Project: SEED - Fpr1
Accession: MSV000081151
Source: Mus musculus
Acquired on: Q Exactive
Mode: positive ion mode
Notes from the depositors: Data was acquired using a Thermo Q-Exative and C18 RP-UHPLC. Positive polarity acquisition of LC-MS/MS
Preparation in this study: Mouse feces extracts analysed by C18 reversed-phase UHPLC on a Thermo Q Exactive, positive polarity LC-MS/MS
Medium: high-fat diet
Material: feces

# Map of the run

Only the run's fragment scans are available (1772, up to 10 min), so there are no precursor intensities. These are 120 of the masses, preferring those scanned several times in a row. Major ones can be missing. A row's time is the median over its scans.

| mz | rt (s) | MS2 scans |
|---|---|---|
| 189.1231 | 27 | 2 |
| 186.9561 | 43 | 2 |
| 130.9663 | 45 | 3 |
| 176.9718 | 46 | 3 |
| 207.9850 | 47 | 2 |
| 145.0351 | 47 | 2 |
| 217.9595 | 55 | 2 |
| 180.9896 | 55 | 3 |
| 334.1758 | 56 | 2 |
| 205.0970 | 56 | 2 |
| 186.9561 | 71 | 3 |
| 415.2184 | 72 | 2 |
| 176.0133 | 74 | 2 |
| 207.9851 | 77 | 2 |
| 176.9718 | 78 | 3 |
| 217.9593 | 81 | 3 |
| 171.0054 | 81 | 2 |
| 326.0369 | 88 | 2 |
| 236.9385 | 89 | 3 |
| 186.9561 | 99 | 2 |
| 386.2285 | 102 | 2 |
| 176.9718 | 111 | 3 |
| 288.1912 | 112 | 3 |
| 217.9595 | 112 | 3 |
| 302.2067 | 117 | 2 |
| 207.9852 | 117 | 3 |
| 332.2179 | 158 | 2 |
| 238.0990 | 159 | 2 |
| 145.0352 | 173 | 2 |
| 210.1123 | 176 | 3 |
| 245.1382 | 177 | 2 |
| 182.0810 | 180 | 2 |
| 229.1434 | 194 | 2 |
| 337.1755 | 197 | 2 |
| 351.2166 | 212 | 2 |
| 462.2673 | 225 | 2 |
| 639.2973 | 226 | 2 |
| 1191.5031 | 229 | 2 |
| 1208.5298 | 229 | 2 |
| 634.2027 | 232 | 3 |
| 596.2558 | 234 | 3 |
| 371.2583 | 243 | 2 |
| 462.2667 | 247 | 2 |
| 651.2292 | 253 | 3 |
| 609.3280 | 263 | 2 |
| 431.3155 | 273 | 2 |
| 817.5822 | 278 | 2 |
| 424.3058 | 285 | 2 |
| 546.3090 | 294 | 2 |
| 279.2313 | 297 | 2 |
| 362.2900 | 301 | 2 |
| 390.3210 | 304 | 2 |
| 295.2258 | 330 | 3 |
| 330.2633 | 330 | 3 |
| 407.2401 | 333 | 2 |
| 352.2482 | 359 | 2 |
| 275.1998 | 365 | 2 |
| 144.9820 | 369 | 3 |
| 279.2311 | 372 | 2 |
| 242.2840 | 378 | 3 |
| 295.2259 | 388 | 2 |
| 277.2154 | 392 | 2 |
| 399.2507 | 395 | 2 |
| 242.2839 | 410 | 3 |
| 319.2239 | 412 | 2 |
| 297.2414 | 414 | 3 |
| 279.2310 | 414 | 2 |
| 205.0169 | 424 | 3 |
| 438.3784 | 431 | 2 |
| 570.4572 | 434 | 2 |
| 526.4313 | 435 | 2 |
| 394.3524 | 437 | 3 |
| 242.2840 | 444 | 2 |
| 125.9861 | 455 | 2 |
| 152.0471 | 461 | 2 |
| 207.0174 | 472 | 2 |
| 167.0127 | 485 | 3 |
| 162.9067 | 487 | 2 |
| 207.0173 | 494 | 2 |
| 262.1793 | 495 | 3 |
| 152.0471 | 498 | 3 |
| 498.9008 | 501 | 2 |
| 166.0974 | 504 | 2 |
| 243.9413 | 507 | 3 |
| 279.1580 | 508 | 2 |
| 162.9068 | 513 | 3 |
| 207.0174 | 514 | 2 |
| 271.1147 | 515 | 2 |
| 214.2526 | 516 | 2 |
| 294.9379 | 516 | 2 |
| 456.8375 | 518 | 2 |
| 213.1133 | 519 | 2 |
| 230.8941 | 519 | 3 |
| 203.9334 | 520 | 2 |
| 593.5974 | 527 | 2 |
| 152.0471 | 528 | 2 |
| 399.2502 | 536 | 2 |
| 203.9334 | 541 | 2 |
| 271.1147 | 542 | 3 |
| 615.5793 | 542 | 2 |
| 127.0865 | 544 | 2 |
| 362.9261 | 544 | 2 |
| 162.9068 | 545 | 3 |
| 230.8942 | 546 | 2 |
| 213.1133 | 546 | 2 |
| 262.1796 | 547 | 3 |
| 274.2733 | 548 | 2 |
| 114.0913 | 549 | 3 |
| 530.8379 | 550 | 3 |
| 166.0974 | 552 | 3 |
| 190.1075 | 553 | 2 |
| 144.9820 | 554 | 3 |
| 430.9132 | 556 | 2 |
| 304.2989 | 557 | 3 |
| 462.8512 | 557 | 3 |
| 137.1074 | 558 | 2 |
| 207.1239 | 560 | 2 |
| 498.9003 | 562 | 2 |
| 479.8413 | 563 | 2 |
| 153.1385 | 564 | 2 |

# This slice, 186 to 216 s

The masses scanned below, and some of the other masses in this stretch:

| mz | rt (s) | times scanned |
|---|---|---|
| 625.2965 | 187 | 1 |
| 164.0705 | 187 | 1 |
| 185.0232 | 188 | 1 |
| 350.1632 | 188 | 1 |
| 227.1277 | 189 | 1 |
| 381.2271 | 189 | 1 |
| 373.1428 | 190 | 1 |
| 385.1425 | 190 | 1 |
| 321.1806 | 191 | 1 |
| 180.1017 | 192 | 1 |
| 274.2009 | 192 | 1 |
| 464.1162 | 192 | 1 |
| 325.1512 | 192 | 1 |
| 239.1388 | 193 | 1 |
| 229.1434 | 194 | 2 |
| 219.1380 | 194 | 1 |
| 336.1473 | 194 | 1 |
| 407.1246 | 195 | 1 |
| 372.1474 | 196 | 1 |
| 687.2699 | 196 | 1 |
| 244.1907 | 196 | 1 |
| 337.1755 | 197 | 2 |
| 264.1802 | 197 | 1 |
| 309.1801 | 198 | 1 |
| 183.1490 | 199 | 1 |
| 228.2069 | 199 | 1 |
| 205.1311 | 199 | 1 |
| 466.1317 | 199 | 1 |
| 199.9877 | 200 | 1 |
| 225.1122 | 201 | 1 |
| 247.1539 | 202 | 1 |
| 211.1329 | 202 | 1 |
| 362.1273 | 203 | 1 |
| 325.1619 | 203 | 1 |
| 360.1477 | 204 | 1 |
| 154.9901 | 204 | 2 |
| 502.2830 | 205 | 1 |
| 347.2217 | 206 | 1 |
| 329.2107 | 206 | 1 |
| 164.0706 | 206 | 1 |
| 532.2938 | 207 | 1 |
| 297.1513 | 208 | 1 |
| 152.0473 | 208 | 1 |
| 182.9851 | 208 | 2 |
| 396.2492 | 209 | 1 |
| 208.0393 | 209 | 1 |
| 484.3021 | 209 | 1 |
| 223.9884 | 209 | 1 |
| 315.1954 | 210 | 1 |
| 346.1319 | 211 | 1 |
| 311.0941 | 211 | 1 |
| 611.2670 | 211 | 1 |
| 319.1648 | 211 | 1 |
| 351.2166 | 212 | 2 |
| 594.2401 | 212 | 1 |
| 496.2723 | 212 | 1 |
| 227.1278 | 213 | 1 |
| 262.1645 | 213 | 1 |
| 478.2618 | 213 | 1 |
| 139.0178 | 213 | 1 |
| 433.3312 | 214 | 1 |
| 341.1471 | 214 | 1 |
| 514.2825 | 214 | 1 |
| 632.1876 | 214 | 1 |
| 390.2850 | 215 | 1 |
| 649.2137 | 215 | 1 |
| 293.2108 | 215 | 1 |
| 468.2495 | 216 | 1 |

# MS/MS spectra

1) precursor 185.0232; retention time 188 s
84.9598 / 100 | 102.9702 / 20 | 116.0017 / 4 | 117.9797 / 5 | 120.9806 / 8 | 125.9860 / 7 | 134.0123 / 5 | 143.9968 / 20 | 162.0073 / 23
Reads as calcium adduct ion (CaC5H9N2O3+).

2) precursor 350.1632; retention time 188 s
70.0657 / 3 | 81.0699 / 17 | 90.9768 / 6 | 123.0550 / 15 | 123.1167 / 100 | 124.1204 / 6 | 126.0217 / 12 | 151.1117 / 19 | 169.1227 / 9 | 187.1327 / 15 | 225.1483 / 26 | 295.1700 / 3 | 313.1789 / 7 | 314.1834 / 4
By mass alone: 169.1227 C10H17O2+, 151.1117 C10H15O+, 123.1167 C9H15+, 123.0550 C6H7N2O+, 81.0699 C6H9+. Tentative formulas, best first: C15H28NO6S+ 0.38. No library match.

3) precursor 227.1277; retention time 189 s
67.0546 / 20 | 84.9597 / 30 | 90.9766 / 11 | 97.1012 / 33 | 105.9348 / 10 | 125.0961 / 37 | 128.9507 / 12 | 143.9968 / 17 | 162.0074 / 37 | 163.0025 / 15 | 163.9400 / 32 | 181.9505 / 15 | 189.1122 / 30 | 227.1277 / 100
Tentative composition C12H19O4+.

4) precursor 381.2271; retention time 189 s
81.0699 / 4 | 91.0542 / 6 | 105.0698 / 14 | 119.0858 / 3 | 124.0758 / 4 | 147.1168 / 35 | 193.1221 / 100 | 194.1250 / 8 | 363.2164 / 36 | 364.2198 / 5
Tentative composition C21H33O6+. The call may need more than this one scan.
Annotated peaks:
m/z 91.0542 C7H7+
m/z 105.0698 C8H9+
m/z 147.1168 C11H15+
m/z 193.1221 C12H17O2+
m/z 363.2164 C21H31O5+

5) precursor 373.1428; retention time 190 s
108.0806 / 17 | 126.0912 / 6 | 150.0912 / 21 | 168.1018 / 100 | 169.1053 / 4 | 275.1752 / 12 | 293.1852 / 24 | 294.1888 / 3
Precursor loses SO3 to 293.1852. Tentative formulas, best first: C16H25N2O6S+ 0.60. The first would be C16H24N2O6S as [M+H]+. Under C16H25N2O6S+: assigned product ions: 293.1852 C16H25N2O3+, 275.1752 C16H23N2O2+, 168.1018 C9H14NO2+, 150.0912 C9H12NO+, 126.0912 C7H12NO+, 108.0806 C7H10N+. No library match.

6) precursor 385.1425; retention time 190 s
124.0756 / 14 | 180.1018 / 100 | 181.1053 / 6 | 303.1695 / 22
By mass alone: 124.0756 C7H10NO+. Tentative formulas, best first: C17H25N2O6S+ 0.24. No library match.

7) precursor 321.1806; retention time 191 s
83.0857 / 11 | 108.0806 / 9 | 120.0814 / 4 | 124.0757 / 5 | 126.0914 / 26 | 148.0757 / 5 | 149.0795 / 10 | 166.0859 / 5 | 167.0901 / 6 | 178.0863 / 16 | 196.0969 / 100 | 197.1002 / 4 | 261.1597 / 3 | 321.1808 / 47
Tentative composition C17H25N2O4+. This scan alone may not settle the call.
Annotated peaks:
m/z 83.0857 C6H11+
m/z 108.0806 C7H10N+
m/z 124.0757 C7H10NO+
m/z 126.0914 C7H12NO+
m/z 148.0757 C9H10NO+
m/z 166.0859 C9H12NO2+
m/z 178.0863 C10H12NO2+
m/z 196.0969 C10H14NO3+
m/z 321.1808 C17H25N2O4+ (precursor)

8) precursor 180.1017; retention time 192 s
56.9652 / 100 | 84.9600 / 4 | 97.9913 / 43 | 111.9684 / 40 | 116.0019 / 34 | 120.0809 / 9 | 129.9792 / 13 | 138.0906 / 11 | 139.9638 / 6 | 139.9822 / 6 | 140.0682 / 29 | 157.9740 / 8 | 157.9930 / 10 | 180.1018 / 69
Composition C10H14NO2+; not identified further. This scan alone may not settle the call. Some main peaks are unassigned, so the spectrum may be mixed.

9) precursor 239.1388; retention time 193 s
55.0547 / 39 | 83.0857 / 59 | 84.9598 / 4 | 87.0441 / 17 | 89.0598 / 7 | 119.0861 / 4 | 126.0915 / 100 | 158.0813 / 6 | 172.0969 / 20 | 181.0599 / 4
Tentative composition C12H19N2O3+.
Annotated peaks:
m/z 55.0547 C4H7+
m/z 83.0857 C6H11+
m/z 87.0441 C4H7O2+
m/z 126.0915 C7H12NO+
m/z 158.0813 C7H12NO3+
m/z 172.0969 C8H14NO3+

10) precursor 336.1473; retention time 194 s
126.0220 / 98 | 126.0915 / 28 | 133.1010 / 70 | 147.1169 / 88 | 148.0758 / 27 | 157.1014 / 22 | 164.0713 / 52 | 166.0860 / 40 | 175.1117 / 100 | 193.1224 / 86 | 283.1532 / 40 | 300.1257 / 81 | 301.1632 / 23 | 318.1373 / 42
Tentative composition C14H26NO6S+.
Annotated peaks:
m/z 126.0220 C2H8NO3S+
m/z 126.0915 C7H12NO+
m/z 133.1010 C10H13+
m/z 147.1169 C11H15+
m/z 148.0758 C9H10NO+
m/z 157.1014 C12H13+
m/z 164.0713 C9H10NO2+
m/z 166.0860 C9H12NO2+
m/z 175.1117 C12H15O+
m/z 193.1224 C12H17O2+
m/z 300.1257 C14H22NO4S+
m/z 318.1373 C14H24NO5S+

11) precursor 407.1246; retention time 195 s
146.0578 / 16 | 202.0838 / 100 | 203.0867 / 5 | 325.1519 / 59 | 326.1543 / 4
Tentative formulas, best first: C17H24N2NaO6S+ 0.36. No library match.

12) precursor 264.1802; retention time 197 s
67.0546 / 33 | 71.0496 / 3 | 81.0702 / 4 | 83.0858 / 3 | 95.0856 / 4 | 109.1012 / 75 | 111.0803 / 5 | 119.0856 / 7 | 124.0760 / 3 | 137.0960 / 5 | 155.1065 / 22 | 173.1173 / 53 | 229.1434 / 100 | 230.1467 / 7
Tentatively the lipid MG 9:1;O (C12H22O5, [M+NH4]+).
Annotated peaks:
m/z 67.0546 C5H7+
m/z 109.1012 C8H13+
m/z 111.0803 C7H11O+
m/z 119.0856 C9H11+
m/z 137.0960 C9H13O+
m/z 155.1065 C9H15O2+
m/z 173.1173 C9H17O3+
m/z 229.1434 C12H21O4+

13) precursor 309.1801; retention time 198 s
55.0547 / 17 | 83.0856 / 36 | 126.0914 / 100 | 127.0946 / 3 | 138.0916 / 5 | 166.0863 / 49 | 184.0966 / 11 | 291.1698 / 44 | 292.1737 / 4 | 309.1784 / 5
Tentative composition C16H25N2O4+. The call may need more than this one scan.
Annotated peaks:
m/z 55.0547 C4H7+
m/z 83.0856 C6H11+
m/z 126.0914 C7H12NO+
m/z 138.0916 C8H12NO+
m/z 166.0863 C9H12NO2+
m/z 184.0966 C9H14NO3+
m/z 291.1698 C16H23N2O3+
m/z 309.1784 C16H25N2O4+ (precursor)

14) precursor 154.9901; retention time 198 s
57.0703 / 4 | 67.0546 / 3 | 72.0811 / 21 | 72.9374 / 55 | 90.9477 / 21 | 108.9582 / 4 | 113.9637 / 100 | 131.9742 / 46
Reads as inorganic or metal-containing ion.

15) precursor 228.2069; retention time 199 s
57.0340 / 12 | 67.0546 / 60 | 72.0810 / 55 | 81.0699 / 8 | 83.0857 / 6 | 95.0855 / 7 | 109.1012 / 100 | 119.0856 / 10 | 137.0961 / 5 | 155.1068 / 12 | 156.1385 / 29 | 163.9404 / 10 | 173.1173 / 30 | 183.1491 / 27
Tentative composition C12H26N3O+. This scan alone may not settle the call.
Annotated peaks:
m/z 57.0340 C3H5O+
m/z 67.0546 C5H7+
m/z 72.0810 C4H10N+
m/z 81.0699 C6H9+
m/z 83.0857 C6H11+
m/z 95.0855 C7H11+
m/z 109.1012 C8H13+
m/z 119.0856 C9H11+
m/z 156.1385 C9H18NO+
m/z 183.1491 C10H19N2O+

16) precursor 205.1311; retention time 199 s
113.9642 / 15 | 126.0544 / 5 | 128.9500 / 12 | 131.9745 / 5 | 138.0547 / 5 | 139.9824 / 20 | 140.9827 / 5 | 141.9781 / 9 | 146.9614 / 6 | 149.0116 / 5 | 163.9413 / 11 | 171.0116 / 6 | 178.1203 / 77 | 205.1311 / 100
Tentative composition C10H18N2NaO+.
Annotated peaks:
m/z 178.1203 C9H17NNaO+
m/z 205.1311 C10H18N2NaO+ (precursor)

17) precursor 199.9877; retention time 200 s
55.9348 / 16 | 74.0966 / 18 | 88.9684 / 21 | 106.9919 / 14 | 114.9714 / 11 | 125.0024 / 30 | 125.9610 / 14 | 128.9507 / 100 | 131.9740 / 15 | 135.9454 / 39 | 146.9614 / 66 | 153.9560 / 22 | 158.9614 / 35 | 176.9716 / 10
Reads as inorganic or metal-containing ion.

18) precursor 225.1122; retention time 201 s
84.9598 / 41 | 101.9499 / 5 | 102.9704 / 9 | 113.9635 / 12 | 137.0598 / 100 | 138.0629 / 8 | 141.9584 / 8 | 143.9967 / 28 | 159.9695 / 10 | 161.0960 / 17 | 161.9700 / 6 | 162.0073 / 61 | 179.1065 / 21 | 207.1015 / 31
Likely formula C12H16O4 ([M+H]+, ion C12H17O4+). This scan alone may not settle the call.
Annotated peaks:
m/z 137.0598 C8H9O2+
m/z 161.0960 C11H13O+
m/z 179.1065 C11H15O2+
m/z 207.1015 C12H15O3+

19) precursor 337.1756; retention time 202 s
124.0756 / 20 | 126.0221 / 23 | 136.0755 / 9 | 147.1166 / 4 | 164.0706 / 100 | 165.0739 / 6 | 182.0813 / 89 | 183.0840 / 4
Likely formula C17H24N2O5 ([M+H]+, ion C17H25N2O5+). This scan alone may not settle the call.
Annotated peaks:
m/z 124.0756 C7H10NO+
m/z 136.0755 C8H10NO+
m/z 164.0706 C9H10NO2+
m/z 182.0813 C9H12NO3+

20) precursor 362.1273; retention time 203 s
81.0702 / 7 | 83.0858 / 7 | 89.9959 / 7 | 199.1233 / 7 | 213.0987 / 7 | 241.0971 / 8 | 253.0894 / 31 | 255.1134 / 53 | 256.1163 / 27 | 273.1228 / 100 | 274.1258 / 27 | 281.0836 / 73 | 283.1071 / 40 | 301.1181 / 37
By mass alone: 83.0858 C6H11+, 81.0702 C6H9+. Formula: undetermined. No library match.

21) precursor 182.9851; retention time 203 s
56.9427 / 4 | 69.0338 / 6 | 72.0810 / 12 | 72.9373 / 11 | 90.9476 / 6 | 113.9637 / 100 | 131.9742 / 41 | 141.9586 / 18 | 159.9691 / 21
Reads as inorganic or metal-containing ion.

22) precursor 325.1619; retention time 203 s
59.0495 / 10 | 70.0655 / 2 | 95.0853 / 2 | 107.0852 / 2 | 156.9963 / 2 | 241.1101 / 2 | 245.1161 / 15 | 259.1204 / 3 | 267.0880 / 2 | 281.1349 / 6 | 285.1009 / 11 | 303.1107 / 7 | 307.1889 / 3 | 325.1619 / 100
By mass alone: 107.0852 C8H11+, 95.0853 C7H11+, 70.0655 C4H8N+, 59.0495 C3H7O+. Formula: undetermined. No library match.

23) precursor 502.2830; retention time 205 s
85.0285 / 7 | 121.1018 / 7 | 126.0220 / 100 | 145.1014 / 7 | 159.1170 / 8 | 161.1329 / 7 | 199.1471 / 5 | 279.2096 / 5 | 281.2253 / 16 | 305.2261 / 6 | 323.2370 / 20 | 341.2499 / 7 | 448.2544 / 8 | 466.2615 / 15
Likely formula C25H43NO7S ([M+H]+, ion C25H44NO7S+). Class: Steroids and steroid derivatives.
Possible structures for C25H43NO7S [M+H]+ (probability):
CC(CC(=O)NCCS(=O)(=O)O)C1CCC2C3C(O)C(O)C4CC(O)CCC4(C)C3CCC12C (in silico), p=12%
none of these, p=88%
Annotated peaks:
m/z 85.0285 C4H5O2+
m/z 121.1018 C9H13+
m/z 126.0220 C2H8NO3S+
m/z 145.1014 C11H13+
m/z 159.1170 C12H15+
m/z 161.1329 C12H17+
m/z 199.1471 C15H19+
m/z 305.2261 C23H29+
m/z 323.2370 C23H31O+
m/z 341.2499 C20H37O2S+
m/z 466.2615 C25H40NO5S+

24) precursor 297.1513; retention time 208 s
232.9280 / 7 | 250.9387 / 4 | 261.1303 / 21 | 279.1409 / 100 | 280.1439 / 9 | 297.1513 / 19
Precursor loses H2O to 279.1409, 2 H2O to 261.1303. Tentative formulas, best first: C16H25O3S+ 0.80. The first would be C16H24O3S as [M+H]+. Under C16H25O3S+: fragments: 279.1409 C16H23O2S+, 261.1303 C16H21OS+. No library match.

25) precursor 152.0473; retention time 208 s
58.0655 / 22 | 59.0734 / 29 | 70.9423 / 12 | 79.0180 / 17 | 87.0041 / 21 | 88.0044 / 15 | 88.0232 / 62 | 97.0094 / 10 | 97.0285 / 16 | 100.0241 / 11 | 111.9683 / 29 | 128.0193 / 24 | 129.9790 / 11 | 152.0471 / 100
Composition C6H11KNO+; not identified further. This ion alone may not settle the call. Some main peaks are unassigned, so the spectrum may be mixed.

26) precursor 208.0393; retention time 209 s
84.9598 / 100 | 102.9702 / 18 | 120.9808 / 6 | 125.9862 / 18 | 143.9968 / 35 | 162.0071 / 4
Reads as calcium adduct ion (CaC7H10N3O2+).

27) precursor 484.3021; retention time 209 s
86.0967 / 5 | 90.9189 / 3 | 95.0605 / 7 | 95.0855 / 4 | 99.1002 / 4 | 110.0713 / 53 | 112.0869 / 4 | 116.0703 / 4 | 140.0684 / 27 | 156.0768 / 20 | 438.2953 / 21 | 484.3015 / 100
Likely formula C24H41N3O7 ([M+H]+, ion C24H42N3O7+). Class: Carboxylic acids and derivatives.
Possible structures for C24H41N3O7 [M+H]+ (probability):
CC(CCCCCCCCCC(=O)NC(Cc1cnc[nH]1)C(=O)O)OC1OC(C)C(O)CC1O (in silico), p=11%
none of these, p=89%
Annotated peaks:
m/z 86.0967 C5H12N+
m/z 95.0605 C5H7N2+
m/z 95.0855 C7H11+
m/z 110.0713 C5H8N3+
m/z 112.0869 C5H10N3+
m/z 116.0703 C5H10NO2+
m/z 156.0768 C6H10N3O2+
m/z 438.2953 C23H40N3O5+
m/z 484.3015 C24H42N3O7+ (precursor)

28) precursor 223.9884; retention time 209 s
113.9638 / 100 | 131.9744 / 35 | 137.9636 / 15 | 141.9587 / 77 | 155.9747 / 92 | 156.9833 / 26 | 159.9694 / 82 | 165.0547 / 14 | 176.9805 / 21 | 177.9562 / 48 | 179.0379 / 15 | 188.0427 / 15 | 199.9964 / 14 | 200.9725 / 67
Reads as inorganic or metal-containing ion.

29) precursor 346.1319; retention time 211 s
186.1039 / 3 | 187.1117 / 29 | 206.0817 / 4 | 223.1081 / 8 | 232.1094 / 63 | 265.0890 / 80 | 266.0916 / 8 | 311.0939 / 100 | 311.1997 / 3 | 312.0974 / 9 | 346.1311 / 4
Likely formula C15H20O6S ([M+NH4]+, ion C15H24NO6S+).
Annotated peaks:
m/z 187.1117 C13H15O+
m/z 232.1094 C14H16O3+•
m/z 265.0890 C14H17O3S+
m/z 311.0939 C15H19O5S+
m/z 346.1311 C15H24NO6S+ (precursor)

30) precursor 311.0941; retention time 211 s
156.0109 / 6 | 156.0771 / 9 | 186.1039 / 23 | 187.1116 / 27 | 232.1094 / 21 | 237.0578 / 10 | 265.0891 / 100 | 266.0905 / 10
Comes out with scan 29, and together they fit one molecule, C15H20O6S, as [M+NH4]+ there and [M+H-H2O]+ here. Without that clue: Precursor loses CH2O2 to 265.0891. By mass alone: 156.0771 C6H10N3O2+. Tentative formulas, best first: C15H19O5S+ 0.39. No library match.

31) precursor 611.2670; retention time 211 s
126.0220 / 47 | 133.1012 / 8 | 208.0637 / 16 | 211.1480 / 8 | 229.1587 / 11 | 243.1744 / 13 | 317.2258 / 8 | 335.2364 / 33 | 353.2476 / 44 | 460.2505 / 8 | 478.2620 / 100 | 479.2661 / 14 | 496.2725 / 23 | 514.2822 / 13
Likely formula C26H43NO10S2 ([M+NH4]+, ion C26H47N2O10S2+). Class: Steroids and steroid derivatives.
Possible structures for C26H43NO10S2 [M+NH4]+ (probability):
Taurocholenate sulfate, CC(C=CC(=O)NCCS(=O)(=O)O)C1CCC2C3C(O)CC4CC(OS(=O)(=O)O)CCC4(C)C3CC(O)C12C, p=10%
CC(CCC(=O)NCCS(=O)(=O)O)C1CCC2C3C(OS(=O)(=O)O)CC4CC(=O)CCC4(C)C3CC(O)C12C (in silico), p=7%
CC(CCC(=O)NCCS(=O)(=O)O)C1CCC2C3C(O)CC4CC(=O)CCC4(C)C3CC(OS(=O)(=O)O)C12C (in silico), p=4%
none of these, p=79%
Annotated peaks:
m/z 126.0220 C2H8NO3S+
m/z 133.1012 C10H13+
m/z 208.0637 C7H14NO4S+
m/z 211.1480 C16H19+
m/z 229.1587 C16H21O+
m/z 243.1744 C17H23O+
m/z 514.2822 C26H44NO7S+

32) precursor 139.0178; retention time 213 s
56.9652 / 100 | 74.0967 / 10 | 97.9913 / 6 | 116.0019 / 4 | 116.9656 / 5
Reads as inorganic or metal-containing ion.

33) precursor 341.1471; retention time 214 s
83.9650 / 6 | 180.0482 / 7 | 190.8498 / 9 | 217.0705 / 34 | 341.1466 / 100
Likely formula C17H22N2O4 ([M+Na]+, ion C17H22N2NaO4+).
Annotated peaks:
m/z 217.0705 C10H12NNaO3+•
m/z 341.1466 C17H22N2NaO4+ (precursor)

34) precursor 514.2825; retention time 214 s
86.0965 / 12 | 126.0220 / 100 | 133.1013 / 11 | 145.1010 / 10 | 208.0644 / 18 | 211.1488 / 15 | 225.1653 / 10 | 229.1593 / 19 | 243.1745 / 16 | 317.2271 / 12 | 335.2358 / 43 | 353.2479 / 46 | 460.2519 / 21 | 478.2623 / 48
Likely CC(CCC(=O)NCCS(=O)(=O)O)C1CCC2C3C(O)CC4CC(=O)CCC4(C)C3CC(O)C12C or a close isomer (C26H43NO7S, [M+H]+).
Annotated peaks:
m/z 86.0965 C5H12N+
m/z 126.0220 C2H8NO3S+
m/z 133.1013 C10H13+
m/z 145.1010 C11H13+
m/z 208.0644 C7H14NO4S+
m/z 211.1488 C16H19+
m/z 229.1593 C16H21O+
m/z 243.1745 C17H23O+
m/z 317.2271 C24H29+
m/z 335.2358 C24H31O+
m/z 353.2479 C24H33O2+
m/z 460.2519 C26H38NO4S+
m/z 478.2623 C26H40NO5S+

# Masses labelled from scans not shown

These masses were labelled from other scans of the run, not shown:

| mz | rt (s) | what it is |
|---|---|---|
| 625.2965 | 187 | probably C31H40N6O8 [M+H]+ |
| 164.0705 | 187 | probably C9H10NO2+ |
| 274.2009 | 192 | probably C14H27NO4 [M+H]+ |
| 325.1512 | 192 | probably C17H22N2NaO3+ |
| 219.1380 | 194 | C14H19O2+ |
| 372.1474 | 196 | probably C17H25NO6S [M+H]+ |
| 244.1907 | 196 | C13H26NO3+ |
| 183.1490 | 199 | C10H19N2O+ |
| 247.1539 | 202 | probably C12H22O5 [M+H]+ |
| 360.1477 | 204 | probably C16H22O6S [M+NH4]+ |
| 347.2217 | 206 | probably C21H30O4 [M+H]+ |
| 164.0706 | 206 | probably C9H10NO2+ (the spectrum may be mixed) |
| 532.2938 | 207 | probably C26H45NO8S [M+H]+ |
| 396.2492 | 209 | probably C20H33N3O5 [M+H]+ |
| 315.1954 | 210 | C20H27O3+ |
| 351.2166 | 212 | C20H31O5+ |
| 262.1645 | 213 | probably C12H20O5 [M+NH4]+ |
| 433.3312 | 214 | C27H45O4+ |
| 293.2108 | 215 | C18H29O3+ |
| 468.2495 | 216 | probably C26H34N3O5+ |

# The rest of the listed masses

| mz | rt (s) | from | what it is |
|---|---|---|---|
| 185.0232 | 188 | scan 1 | probably a calcium adduct ion |
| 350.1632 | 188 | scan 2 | unassigned |
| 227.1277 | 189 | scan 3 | tentatively C12H19O4+ |
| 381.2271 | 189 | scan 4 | tentatively C21H33O6+ |
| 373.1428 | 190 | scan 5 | unassigned |
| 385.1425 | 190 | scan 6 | unassigned |
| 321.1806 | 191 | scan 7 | tentatively C17H25N2O4+ |
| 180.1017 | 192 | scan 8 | probably C10H14NO2+ (the spectrum may be mixed) |
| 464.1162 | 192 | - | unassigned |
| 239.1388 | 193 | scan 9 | tentatively C12H19N2O3+ |
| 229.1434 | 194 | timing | probably [M+H-H2O]+ of the molecule that gives 264.1802 (tentatively MG 9:1;O) |
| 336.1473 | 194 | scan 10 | tentatively C14H26NO6S+ |
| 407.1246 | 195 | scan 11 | unassigned |
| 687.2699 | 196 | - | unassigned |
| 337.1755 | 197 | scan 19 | probably C17H24N2O5 [M+H]+ |
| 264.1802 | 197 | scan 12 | tentatively MG 9:1;O, C12H22O5 [M+NH4]+ |
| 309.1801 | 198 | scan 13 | tentatively C16H25N2O4+ |
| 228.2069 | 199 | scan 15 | tentatively C12H26N3O+ |
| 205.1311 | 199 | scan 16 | tentatively C10H18N2NaO+ |
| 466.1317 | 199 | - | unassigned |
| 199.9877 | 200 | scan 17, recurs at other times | probably an inorganic or metal-containing ion (perhaps background, or a peak's tail) |
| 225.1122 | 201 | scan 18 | probably C12H16O4 [M+H]+ |
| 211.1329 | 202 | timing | probably [M+H-2H2O]+ of the molecule that gives 247.1539 (C12H22O5) |
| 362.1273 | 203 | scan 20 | unassigned |
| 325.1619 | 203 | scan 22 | unassigned |
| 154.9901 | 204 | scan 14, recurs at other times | probably an inorganic or metal-containing ion (perhaps background, or a peak's tail) |
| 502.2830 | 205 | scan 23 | probably C25H43NO7S [M+H]+ |
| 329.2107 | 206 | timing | probably [M+H-H2O]+ of the molecule that gives 347.2217 (C21H30O4) |
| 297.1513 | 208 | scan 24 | unassigned |
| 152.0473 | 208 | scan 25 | probably C6H11KNO+ (the spectrum may be mixed) |
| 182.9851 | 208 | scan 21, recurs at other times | probably an inorganic or metal-containing ion (perhaps background, or a peak's tail) |
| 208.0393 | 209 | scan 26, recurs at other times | probably a calcium adduct ion (perhaps background, or a peak's tail) |
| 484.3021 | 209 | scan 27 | probably C24H41N3O7 [M+H]+ |
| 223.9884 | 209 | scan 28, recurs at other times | probably an inorganic or metal-containing ion (perhaps background, or a peak's tail) |
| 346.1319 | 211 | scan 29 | probably C15H20O6S [M+NH4]+ |
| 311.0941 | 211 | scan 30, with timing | probably [M+H-H2O]+ of the molecule that gives 346.1319 (C15H20O6S) |
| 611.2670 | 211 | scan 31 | probably C26H43NO10S2 [M+NH4]+ |
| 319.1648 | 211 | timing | probably [M+H]+ of the molecule that gives 341.1471 (C17H22N2O4) |
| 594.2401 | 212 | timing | probably [M+H]+ of the molecule that gives 611.2670 (C26H43NO10S2) |
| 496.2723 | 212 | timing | probably [M+H-H2O]+ of the molecule that gives 514.2825 (C26H43NO7S) |
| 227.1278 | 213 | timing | probably [M+H-H2O]+ of the molecule that gives 262.1645 (C12H20O5) |
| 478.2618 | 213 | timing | probably [M+H-2H2O]+ of the molecule that gives 514.2825 (C26H43NO7S) |
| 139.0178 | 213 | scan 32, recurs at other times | probably an inorganic or metal-containing ion (perhaps background, or a peak's tail) |
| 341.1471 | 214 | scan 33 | probably C17H22N2O4 [M+Na]+ |
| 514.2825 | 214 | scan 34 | likely CC(CCC(=O)NCCS(=O)(=O)O)C1CCC2C3C(O)CC4CC(=O)CCC4(C)C3CC(O)C12C or an isomer, C26H43NO7S [M+H]+ |
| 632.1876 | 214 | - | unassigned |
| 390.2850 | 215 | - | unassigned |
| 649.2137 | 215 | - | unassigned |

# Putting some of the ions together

- At 197 s, 2 masses probably come from one molecule, tentatively MG 9:1;O (C12H22O5): 264.1802 [M+NH4]+ and 229.1434 [M+H-H2O]+.
- At 202 s, 2 masses probably come from one molecule, C12H22O5: 247.1539 [M+H]+ and 211.1329 [M+H-2H2O]+.
- At 206 s, 2 masses probably come from one molecule, C21H30O4: 347.2217 [M+H]+ and 329.2107 [M+H-H2O]+.
- At 211 s, 2 masses probably come from one molecule, C15H20O6S: 346.1319 [M+NH4]+ and 311.0941 [M+H-H2O]+.
- At 211 s, 2 masses probably come from one molecule, C26H43NO10S2: 611.2670 [M+NH4]+ and 594.2401 [M+H]+.
- At 213 s, 2 masses probably come from one molecule, C12H20O5: 262.1645 [M+NH4]+ and 227.1278 [M+H-H2O]+.
- At 214 s, 2 masses probably come from one molecule, C17H22N2O4: 341.1471 [M+Na]+ and 319.1648 [M+H]+.
- At 214 s, 3 masses probably come from one molecule, likely CC(CCC(=O)NCCS(=O)(=O)O)C1CCC2C3C(O)CC4CC(=O)CCC4(C)C3CC(O)C12C or an isomer (C26H43NO7S): 514.2825 [M+H]+, 496.2723 [M+H-H2O]+ and 478.2618 [M+H-2H2O]+.